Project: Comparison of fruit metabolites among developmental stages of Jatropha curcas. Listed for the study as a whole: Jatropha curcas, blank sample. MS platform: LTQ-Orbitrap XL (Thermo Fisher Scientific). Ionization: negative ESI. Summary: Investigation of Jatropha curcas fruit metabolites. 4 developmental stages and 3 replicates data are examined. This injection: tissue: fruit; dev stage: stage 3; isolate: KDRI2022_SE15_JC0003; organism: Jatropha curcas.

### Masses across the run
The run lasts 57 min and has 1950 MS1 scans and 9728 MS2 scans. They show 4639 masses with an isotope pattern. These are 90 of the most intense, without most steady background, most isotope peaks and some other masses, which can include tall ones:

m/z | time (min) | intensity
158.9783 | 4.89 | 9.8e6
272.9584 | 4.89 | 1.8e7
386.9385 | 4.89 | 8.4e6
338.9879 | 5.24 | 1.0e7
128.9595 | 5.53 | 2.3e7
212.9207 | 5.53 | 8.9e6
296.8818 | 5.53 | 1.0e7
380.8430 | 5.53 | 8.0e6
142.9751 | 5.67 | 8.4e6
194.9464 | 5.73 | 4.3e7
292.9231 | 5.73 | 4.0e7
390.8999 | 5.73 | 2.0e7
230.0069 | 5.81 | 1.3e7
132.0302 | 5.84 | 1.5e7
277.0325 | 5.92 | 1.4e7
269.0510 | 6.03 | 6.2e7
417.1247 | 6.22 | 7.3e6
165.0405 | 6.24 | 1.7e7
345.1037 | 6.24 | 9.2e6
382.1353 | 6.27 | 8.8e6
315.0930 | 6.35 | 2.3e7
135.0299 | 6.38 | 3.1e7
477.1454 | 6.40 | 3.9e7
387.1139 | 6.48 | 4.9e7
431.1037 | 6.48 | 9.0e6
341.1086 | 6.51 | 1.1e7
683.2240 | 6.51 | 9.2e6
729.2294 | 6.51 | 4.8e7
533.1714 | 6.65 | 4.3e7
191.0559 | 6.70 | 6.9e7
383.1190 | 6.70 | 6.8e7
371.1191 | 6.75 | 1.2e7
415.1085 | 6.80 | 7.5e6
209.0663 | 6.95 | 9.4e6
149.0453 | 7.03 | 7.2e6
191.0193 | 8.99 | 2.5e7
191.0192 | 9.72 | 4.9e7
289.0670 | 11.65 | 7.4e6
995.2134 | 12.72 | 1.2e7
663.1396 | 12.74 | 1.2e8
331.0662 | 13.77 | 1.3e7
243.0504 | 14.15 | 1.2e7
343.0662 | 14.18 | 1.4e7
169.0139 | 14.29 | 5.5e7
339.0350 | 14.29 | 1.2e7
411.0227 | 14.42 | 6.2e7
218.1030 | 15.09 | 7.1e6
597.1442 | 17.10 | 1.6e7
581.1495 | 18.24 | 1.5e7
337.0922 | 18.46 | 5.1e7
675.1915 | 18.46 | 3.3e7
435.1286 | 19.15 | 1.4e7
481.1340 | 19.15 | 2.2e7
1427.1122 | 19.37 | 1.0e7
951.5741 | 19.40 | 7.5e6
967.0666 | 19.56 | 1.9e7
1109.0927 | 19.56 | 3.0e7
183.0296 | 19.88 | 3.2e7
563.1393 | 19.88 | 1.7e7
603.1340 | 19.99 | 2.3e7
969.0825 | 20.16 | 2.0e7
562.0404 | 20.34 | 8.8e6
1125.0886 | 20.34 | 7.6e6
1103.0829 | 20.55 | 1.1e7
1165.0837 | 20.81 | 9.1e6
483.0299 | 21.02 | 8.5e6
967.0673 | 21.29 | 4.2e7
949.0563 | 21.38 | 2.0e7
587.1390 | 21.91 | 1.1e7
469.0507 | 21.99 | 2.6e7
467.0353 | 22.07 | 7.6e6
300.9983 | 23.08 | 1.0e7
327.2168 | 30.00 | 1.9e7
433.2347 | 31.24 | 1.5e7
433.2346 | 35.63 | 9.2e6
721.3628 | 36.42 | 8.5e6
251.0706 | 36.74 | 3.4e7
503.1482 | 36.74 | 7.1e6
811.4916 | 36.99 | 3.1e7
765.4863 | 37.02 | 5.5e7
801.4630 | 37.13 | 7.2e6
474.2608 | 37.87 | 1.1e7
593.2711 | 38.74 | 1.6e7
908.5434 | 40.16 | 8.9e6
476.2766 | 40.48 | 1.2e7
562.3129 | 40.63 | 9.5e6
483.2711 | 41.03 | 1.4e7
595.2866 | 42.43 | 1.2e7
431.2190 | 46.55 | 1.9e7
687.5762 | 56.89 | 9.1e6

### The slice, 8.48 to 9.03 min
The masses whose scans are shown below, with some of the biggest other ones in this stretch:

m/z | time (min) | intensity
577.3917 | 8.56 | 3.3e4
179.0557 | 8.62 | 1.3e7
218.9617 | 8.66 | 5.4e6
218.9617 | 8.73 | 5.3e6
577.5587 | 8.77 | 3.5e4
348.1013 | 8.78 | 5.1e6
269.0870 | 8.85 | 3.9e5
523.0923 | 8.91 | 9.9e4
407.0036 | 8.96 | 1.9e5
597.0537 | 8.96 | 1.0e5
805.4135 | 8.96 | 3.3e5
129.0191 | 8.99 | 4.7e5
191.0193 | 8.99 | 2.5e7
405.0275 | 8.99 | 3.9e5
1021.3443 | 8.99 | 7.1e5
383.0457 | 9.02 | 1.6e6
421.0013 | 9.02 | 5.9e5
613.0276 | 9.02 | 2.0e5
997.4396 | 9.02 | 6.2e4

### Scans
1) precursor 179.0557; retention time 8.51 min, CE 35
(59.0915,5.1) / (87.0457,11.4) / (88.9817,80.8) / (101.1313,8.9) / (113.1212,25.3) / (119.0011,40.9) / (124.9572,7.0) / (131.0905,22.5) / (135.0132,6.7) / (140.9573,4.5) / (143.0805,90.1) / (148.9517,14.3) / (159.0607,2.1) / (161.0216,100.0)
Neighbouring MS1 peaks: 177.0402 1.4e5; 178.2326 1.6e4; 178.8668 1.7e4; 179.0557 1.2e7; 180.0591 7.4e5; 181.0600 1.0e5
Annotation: Composition C6H11O6-; not identified further. This ion alone may not settle the call. Some main peaks are unassigned, so the spectrum may be mixed.

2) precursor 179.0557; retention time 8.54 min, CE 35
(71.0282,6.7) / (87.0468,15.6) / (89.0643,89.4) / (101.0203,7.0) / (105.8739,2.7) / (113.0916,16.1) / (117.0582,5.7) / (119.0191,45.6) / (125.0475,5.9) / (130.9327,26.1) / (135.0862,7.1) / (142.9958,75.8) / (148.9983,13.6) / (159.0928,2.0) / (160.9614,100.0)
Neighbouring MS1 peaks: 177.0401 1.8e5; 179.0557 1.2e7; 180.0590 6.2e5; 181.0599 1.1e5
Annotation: Best ion formula, uncertain: C6H11O6-. This ion alone may not settle the call. Some main peaks are unassigned, so the spectrum may be mixed.

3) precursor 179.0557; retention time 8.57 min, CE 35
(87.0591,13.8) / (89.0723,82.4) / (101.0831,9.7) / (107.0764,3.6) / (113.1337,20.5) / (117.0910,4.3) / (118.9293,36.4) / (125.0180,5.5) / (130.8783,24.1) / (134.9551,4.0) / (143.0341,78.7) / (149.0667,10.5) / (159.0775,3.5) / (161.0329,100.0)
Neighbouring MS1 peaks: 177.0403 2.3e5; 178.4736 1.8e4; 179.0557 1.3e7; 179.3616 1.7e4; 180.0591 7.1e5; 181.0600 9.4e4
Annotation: Composition C6H11O6-; not identified further. This ion alone may not settle the call. Some main peaks are unassigned, so the spectrum may be mixed.

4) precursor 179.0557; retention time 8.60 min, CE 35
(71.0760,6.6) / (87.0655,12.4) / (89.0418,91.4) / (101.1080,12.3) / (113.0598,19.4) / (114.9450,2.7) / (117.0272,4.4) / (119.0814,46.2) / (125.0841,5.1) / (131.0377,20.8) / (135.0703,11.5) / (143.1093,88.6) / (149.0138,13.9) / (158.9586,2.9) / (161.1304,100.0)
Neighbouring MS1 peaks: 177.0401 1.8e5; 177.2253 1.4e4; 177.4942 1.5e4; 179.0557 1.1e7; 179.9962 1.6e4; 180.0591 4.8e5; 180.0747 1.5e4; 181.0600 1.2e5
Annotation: Best ion formula, uncertain: C6H11O6-. This ion alone may not settle the call. Some main peaks are unassigned, so the spectrum may be mixed.

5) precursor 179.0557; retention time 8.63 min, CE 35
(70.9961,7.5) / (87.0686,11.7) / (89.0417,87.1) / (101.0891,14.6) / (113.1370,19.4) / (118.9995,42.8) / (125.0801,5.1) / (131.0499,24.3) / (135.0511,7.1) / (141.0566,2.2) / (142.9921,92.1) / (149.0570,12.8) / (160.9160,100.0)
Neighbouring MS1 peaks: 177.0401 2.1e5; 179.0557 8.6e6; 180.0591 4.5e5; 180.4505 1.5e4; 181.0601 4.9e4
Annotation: Composition C6H11O6-; not identified further. This ion alone may not settle the call. Some main peaks are unassigned, so the spectrum may be mixed.

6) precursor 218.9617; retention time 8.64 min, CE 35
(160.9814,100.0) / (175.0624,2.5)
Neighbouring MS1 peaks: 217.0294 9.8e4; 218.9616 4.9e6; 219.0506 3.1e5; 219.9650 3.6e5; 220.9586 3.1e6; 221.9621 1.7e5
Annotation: Best ion formula, uncertain: C8H5Cl2O3-. A better scan would help confirm this. Some main peaks are unassigned, so the spectrum may be mixed.

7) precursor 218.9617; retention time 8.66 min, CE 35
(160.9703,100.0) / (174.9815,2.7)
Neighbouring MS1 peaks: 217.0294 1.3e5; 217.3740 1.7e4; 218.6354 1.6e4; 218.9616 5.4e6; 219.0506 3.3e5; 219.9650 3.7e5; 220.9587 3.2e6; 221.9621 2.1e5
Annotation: Best ion formula, uncertain: C8H5Cl2O3-. A better scan would help confirm this. Some main peaks are unassigned, so the spectrum may be mixed.

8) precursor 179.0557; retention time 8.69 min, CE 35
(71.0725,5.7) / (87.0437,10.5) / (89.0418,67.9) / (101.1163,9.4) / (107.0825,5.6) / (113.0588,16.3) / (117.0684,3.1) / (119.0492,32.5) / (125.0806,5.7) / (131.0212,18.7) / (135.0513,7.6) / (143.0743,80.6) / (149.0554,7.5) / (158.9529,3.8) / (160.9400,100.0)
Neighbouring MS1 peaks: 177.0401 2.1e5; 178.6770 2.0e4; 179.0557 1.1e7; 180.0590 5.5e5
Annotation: Composition C6H11O6-; not identified further. This ion alone may not settle the call. Some main peaks are unassigned, so the spectrum may be mixed.

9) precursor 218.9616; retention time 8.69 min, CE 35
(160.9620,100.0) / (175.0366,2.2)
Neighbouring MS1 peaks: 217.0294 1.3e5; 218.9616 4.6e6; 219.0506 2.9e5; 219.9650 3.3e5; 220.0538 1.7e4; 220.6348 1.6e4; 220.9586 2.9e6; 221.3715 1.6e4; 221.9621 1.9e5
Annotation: Composition C8H5Cl2O3-; not identified further. A better scan would help confirm this. Some main peaks are unassigned, so the spectrum may be mixed.

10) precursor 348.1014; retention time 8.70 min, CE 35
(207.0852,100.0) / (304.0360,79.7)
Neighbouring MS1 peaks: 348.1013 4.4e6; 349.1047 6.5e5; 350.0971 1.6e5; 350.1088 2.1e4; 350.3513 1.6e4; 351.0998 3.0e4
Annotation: Tentatively Ampicillin, CC1(C)SC2C(NC(=O)C(N)c3ccccc3)C(=O)N2C1C(=O)O or a related isomer (C16H19N3O4S, [M-H]-). A better scan would help confirm this.
Fragment ions:
207.0852 C12H15OS-

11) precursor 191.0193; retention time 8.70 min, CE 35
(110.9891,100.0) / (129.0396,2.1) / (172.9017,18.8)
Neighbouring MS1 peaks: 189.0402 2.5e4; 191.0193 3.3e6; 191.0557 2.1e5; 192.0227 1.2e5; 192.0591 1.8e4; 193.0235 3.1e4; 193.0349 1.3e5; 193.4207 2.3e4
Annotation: Composition C6H7O7-; not identified further. A better scan would help confirm this. Some main peaks are unassigned, so the spectrum may be mixed.

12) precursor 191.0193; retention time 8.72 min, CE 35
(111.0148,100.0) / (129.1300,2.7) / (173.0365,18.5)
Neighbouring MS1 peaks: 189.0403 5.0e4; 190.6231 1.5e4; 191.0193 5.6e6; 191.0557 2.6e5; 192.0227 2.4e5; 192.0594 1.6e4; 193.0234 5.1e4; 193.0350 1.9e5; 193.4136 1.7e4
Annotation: Best ion formula, uncertain: C6H7O7-. A better scan would help confirm this. Some main peaks are unassigned, so the spectrum may be mixed.

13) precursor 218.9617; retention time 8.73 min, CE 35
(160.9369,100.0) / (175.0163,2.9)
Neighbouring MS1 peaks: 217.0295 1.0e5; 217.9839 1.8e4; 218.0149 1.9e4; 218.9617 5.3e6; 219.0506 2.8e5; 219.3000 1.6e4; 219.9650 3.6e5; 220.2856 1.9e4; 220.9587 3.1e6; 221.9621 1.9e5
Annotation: Composition C8H5Cl2O3-; not identified further. A better scan would help confirm this. Some main peaks are unassigned, so the spectrum may be mixed.

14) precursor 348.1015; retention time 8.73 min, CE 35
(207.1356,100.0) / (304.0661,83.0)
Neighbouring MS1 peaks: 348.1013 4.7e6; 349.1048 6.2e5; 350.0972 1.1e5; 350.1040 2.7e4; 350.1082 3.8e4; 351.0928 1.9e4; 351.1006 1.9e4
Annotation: Best ion formula, uncertain: C16H18N3O4S-. A better scan would help confirm this. Some main peaks are unassigned, so the spectrum may be mixed.

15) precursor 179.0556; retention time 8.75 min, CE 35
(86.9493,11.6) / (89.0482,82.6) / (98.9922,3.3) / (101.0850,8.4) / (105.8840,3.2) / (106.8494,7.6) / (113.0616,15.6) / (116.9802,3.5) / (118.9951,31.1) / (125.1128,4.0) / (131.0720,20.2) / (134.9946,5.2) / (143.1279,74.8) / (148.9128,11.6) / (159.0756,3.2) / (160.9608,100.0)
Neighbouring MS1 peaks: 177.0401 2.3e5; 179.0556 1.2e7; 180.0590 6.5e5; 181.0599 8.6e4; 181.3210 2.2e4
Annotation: Best ion formula, uncertain: C6H11O6-. This ion alone may not settle the call. Some main peaks are unassigned, so the spectrum may be mixed.

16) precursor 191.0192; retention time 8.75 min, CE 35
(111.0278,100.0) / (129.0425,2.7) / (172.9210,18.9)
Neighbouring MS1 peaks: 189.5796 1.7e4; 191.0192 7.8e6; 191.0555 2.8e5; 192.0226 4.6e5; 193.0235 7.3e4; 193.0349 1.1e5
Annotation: Best ion formula, uncertain: C6H7O7-. A better scan would help confirm this. Some main peaks are unassigned, so the spectrum may be mixed.

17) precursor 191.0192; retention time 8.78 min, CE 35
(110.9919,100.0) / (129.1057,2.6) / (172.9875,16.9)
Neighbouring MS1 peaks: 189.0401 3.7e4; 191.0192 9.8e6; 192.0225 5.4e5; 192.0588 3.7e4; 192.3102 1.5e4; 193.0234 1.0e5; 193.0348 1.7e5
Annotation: Composition C6H7O7-; not identified further. A better scan would help confirm this.
Candidates for C6H8O7 [M-H]-, with the chance of each:
Citric acid, O=C(O)CC(O)(CC(=O)O)C(=O)O (0.26)
Glucaro-1,4-lactone, O=C1OC(C(O)C(=O)O)C(O)C1O (0.04)
none of these (0.70)

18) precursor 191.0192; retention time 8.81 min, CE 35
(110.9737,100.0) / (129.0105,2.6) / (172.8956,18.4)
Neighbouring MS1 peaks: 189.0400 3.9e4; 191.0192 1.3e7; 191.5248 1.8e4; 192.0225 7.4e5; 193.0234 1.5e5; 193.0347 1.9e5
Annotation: Reads as inorganic or metal-containing ion.

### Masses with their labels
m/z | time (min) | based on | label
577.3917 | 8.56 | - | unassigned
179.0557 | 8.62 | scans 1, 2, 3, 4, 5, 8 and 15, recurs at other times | probably C6H11O6- (the spectrum may be mixed) (perhaps background, or a peak's tail)
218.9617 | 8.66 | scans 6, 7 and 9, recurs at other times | tentatively C8H5Cl2O3- (the spectrum may be mixed) (perhaps background, or a peak's tail)
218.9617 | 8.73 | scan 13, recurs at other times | probably C8H5Cl2O3- (the spectrum may be mixed) (perhaps background, or a peak's tail)
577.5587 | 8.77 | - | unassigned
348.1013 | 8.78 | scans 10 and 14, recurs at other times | tentatively Ampicillin or an isomer, C16H19N3O4S [M-H]- (perhaps background, or a peak's tail)
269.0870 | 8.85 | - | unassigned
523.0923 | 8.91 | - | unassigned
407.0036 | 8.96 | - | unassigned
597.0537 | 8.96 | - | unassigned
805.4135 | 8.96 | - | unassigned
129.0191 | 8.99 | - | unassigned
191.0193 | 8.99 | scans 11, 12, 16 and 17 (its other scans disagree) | probably C6H7O7- (the spectrum may be mixed), which with 383.0457 and 405.0275 fits [M-H]- of C6H8O7
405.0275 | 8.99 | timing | probably [2M+Na-2H]- of the molecule that gives 191.0193 (C6H8O7)
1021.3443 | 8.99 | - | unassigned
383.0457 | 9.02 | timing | probably [2M-H]- of the molecule that gives 191.0193 (C6H8O7)
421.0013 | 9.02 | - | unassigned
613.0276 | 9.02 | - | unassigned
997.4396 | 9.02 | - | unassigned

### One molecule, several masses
- At 8.99 min, 3 masses probably come from one molecule, C6H8O7: 191.0193 [M-H]-, 383.0457 [2M-H]- and 405.0275 [2M+Na-2H]-.